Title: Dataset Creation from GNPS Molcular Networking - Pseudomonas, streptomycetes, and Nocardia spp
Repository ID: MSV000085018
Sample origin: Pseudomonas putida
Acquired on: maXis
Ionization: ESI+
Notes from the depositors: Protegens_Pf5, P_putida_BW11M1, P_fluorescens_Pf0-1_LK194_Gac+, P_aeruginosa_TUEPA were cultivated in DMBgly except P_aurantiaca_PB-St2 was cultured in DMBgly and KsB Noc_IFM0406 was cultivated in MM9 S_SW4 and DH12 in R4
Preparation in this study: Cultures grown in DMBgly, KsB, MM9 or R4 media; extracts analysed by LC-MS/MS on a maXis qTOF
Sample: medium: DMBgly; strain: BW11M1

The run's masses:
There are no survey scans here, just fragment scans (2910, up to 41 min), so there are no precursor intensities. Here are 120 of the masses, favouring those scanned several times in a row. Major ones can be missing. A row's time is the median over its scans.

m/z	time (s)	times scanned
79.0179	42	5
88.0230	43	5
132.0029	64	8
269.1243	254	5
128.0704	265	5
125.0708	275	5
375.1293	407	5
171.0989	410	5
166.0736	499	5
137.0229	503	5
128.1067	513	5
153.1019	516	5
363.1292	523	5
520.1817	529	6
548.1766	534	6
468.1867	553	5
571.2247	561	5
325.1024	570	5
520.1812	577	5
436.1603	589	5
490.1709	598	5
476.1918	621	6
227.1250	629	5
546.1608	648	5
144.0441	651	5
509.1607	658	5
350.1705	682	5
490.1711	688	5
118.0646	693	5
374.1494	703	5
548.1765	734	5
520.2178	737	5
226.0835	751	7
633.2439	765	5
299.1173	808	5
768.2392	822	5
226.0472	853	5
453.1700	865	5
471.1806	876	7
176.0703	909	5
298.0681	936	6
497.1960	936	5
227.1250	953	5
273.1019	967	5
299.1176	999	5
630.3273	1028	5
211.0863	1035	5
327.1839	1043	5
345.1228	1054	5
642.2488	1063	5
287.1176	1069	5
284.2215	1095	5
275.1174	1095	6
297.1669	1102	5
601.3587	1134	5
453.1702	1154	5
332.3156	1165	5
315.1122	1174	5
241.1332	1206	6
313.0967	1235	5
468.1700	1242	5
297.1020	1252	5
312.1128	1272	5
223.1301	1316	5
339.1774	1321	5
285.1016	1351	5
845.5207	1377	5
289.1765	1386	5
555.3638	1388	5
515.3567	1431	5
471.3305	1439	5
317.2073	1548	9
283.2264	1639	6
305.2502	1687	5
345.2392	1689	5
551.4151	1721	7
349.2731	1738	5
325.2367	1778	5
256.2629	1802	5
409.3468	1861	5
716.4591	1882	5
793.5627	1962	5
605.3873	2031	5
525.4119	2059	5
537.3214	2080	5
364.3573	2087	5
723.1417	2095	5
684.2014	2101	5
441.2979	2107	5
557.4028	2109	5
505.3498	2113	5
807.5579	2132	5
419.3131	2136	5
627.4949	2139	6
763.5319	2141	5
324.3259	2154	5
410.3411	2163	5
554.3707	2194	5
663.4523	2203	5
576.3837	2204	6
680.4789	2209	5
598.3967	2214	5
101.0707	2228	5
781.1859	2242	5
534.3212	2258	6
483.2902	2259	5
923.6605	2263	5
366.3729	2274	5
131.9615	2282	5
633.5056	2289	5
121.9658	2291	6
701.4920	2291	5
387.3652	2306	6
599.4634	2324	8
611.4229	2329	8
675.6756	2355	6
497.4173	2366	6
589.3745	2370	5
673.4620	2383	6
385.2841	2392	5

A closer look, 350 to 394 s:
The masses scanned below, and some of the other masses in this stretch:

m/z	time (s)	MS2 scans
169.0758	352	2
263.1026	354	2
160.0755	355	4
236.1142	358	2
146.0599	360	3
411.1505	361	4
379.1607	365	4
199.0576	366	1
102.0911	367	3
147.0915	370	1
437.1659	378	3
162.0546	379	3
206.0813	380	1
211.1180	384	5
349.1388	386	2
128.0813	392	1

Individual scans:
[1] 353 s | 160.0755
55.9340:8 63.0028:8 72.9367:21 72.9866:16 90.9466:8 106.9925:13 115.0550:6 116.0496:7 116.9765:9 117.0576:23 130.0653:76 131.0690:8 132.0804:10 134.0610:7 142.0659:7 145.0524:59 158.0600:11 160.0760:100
Mass differences fit CO to 132.0804, CH2O to 130.0653. Assigned product ions: 142.0659 C10H8N+, 132.0804 C9H10N+, 130.0653 C9H8N+, 116.0496 C8H6N+. C10H10NO+; most likely C10H9NO as [M+H]+. No structure assigned.

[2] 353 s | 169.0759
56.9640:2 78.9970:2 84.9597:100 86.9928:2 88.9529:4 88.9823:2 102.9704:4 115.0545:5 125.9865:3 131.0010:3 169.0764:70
Reads as calcium adduct ion (CaC5H13N4+).

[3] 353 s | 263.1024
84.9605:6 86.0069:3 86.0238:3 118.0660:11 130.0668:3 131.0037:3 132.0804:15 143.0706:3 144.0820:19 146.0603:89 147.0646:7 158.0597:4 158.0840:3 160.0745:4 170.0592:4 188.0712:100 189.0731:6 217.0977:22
Fragment formulas: 217.0977 C12H13N2O2+, 188.0712 C11H10NO2+, 146.0603 C9H8NO+. C13H15N2O4+; most likely C13H14N2O4 as [M+H]+. No structure assigned. Class: Indoles and derivatives.

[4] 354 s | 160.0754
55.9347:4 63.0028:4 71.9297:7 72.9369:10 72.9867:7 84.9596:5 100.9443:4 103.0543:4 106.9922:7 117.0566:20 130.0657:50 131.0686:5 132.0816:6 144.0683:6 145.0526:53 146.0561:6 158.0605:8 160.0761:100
Mass differences fit CO to 132.0816, CH2O to 130.0657. Fragment formulas: 132.0816 C9H10N+, 130.0657 C9H8N+, 103.0543 C8H7+. C10H10NO+; most likely C10H9NO as [M+H]+. No structure assigned.

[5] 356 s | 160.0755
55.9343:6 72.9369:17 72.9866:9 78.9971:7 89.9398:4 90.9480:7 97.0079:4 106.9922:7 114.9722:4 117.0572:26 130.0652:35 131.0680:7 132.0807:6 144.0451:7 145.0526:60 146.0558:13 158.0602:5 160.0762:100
Mass differences fit CO to 132.0807, CH2O to 130.0652. C10H10NO+; most likely C10H9NO as [M+H]+. No structure assigned.

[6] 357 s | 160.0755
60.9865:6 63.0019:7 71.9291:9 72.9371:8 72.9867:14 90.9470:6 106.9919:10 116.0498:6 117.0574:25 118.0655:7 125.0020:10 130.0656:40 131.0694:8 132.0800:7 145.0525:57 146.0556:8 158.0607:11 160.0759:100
Mass differences fit CH2O to 130.0656, C2H2O to 118.0655. Assigned ions: 130.0656 C9H8N+, 118.0655 C8H8N+, 116.0498 C8H6N+. C10H10NO+; most likely C10H9NO as [M+H]+. No structure assigned.

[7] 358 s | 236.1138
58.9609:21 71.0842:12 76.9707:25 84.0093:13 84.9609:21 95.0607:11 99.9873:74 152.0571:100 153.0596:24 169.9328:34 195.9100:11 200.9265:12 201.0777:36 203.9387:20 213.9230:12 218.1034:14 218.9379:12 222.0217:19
Mass differences fit H2O to 218.1034, H2O + NH3 to 201.0777. Assigned ions: 218.1034 C10H12N5O+, 201.0777 C10H9N4O+, 152.0571 C5H6N5O+, 95.0607 C5H7N2+. Best ion formula, uncertain: C10H14N5O2+. Much of the strong signal is not assigned to this ion.

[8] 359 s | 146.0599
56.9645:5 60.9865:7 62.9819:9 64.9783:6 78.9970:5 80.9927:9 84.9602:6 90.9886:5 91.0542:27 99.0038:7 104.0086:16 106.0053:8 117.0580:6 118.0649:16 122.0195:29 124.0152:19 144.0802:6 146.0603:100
Mass differences fit CO to 118.0649. Fragments: 118.0649 C8H8N+, 91.0542 C7H7+. Composition C9H8NO+; not identified further.

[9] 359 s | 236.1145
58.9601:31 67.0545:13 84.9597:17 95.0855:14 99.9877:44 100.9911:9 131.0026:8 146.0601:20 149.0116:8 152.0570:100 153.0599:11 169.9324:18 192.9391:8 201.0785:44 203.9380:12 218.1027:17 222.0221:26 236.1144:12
Mass differences fit H2O + NH3 to 201.0785. Low-mass fragments fit 95.0855 C7H11+, 67.0545 C5H7+. Formula: undetermined. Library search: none.

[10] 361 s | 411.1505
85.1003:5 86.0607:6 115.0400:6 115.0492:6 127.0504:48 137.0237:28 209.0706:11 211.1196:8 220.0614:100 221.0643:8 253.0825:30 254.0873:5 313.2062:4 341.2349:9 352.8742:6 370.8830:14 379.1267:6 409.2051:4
Low-mass fragments fit 127.0504 C5H7N2O2+, 86.0607 C4H8NO+. Formula candidates: C17H23N4O8+, score 0.24. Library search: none.

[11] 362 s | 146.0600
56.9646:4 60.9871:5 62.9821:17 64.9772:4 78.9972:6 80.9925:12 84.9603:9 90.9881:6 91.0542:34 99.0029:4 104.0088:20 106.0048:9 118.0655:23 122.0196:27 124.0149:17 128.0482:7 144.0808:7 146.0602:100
Mass differences fit CO to 118.0655. Composition C9H8NO+; not identified further.

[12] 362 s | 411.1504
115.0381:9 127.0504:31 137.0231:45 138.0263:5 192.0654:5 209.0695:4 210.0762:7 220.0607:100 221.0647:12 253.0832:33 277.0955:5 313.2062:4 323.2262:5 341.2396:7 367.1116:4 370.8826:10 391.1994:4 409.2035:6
Formula candidates: C17H23N4O8+, score 0.53. If right, neutral C17H22N4O8, [M+H]+. Assuming C17H23N4O8+: fragment formulas: 253.0832 C11H13N2O5+, 220.0607 C11H10NO4+, 210.0762 C10H12NO4+, 192.0654 C10H10NO3+, 137.0231 C7H5O3+, 127.0504 C5H7N2O2+. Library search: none.

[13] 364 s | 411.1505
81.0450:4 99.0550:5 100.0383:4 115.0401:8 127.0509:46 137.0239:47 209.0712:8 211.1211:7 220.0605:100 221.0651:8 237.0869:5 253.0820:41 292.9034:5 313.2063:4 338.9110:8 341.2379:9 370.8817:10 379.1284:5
Formula candidates: C17H23N4O8+, score 0.54. If right, neutral C17H22N4O8, [M+H]+. Assuming C17H23N4O8+: assigned ions: 253.0820 C11H13N2O5+, 220.0605 C11H10NO4+, 137.0239 C7H5O3+, 127.0509 C5H7N2O2+. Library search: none.

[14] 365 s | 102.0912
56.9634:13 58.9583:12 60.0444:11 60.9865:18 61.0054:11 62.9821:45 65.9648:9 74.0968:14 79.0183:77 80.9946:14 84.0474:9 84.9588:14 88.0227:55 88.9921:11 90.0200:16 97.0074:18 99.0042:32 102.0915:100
Mass differences fit CO to 74.0968, C3H6 to 60.0444. Assigned ions: 74.0968 C4H12N+, 60.0444 C2H6NO+. Best ion formula, uncertain: C5H12NO+. Much of the strong signal is not assigned to this ion.

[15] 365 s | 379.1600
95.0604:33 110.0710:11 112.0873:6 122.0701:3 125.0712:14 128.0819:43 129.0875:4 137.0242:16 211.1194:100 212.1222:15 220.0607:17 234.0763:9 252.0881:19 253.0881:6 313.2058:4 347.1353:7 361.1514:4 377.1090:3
C17H23N4O6+; most likely C17H22N4O6 as [M+H]+. No structure assigned.

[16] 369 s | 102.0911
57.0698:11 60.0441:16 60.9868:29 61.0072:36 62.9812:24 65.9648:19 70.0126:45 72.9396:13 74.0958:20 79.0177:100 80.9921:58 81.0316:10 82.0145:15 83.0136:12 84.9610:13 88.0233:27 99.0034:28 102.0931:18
Mass differences fit CO to 74.0958, C3H6 to 60.0441, CH3NO to 57.0698. Best ion formula, uncertain: C5H12NO+. Much of the strong signal is not assigned to this ion.

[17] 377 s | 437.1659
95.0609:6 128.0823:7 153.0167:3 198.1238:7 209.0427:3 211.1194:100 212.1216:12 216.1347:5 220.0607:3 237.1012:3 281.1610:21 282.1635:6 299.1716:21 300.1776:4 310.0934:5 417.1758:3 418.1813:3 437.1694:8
Low-mass fragments fit 128.0823 C5H10N3O+, 95.0609 C5H7N2+. Formula: undetermined. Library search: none.

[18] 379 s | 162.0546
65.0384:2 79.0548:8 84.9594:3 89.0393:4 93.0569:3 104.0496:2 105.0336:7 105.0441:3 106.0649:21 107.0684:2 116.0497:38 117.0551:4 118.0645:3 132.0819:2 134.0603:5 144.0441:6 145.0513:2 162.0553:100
C9H8NO2+; most likely C9H7NO2 as [M+H]+. No structure assigned.

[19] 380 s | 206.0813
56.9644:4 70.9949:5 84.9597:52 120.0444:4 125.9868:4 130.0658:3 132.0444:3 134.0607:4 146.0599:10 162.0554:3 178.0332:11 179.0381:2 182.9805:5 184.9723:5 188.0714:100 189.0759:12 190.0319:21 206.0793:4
Mass differences fit H2O to 188.0714. Best ion formula, uncertain: C11H12NO3+.

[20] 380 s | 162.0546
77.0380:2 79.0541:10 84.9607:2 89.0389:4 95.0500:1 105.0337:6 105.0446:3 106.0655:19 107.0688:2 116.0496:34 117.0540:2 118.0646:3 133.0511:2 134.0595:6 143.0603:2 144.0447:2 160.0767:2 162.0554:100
Mass differences fit CO to 134.0595, CH2O2 to 116.0496. Fragments: 134.0595 C8H8NO+, 116.0496 C8H6N+, 106.0655 C7H8N+, 105.0337 C7H5O+, 89.0389 C7H5+, 79.0541 C6H7+. C9H8NO2+; most likely C9H7NO2 as [M+H]+. No structure assigned.

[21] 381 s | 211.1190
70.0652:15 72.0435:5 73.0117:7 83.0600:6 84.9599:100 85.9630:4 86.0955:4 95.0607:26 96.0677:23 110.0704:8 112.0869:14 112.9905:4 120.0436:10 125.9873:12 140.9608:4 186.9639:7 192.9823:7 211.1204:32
Best ion formula, uncertain: C9H15N4O2+.

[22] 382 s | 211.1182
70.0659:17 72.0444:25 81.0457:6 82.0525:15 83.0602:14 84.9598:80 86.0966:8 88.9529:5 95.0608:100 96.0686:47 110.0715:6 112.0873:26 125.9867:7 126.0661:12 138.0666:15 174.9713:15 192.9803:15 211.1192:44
Fragment formulas: 112.0873 C5H10N3+, 95.0608 C5H7N2+, 72.0444 C3H6NO+. Best ion formula, uncertain: C9H15N4O2+.

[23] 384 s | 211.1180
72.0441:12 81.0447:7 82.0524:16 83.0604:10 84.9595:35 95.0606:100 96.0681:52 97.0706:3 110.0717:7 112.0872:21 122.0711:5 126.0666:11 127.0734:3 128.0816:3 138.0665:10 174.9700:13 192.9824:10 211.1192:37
Fragments: 126.0666 C5H8N3O+, 112.0872 C5H10N3+, 95.0606 C5H7N2+, 72.0441 C3H6NO+. Best ion formula, uncertain: C9H15N4O2+.

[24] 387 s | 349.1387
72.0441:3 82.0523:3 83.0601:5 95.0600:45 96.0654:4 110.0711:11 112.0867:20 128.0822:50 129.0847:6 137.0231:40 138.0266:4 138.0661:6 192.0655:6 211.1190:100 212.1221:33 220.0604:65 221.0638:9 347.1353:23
Low-mass fragments fit 138.0661 C6H8N3O+, 128.0822 C5H10N3O+, 112.0867 C5H10N3+, 110.0711 C5H8N3+, 95.0600 C5H7N2+. Formula: undetermined. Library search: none.

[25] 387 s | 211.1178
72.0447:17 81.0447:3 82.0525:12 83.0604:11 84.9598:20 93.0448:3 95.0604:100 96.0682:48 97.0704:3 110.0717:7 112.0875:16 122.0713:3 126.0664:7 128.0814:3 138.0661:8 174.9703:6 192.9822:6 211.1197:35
Best ion formula, uncertain: C9H15N4O2+.

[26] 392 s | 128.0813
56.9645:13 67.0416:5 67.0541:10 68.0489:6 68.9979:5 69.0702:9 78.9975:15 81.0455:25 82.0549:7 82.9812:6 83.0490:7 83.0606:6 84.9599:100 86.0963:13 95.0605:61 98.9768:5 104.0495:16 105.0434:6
Low-mass fragments fit 95.0605 C5H7N2+, 83.0606 C4H7N2+, 83.0490 C5H7O+, 67.0541 C5H7+. Formula: undetermined. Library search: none.

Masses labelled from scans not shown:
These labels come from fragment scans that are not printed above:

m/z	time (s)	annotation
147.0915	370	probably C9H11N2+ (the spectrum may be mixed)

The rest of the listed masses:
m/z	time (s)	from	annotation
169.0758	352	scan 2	probably a calcium adduct ion
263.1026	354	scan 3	probably C13H14N2O4 [M+H]+
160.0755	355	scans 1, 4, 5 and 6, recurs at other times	probably C10H9NO [M+H]+ (perhaps background, or a peak's tail)
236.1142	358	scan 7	tentatively C10H14N5O2+ (the spectrum may be mixed)
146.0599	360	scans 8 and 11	probably C9H8NO+
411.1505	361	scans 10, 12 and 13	unlabelled
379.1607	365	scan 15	probably C17H22N4O6 [M+H]+
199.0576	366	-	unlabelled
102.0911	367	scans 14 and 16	tentatively C5H12NO+ (the spectrum may be mixed)
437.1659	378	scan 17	unlabelled
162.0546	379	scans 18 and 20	probably C9H7NO2 [M+H]+
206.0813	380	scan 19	tentatively C11H12NO3+
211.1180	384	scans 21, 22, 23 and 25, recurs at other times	tentatively C9H15N4O2+ (perhaps background, or a peak's tail)
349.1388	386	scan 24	unlabelled
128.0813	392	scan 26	unlabelled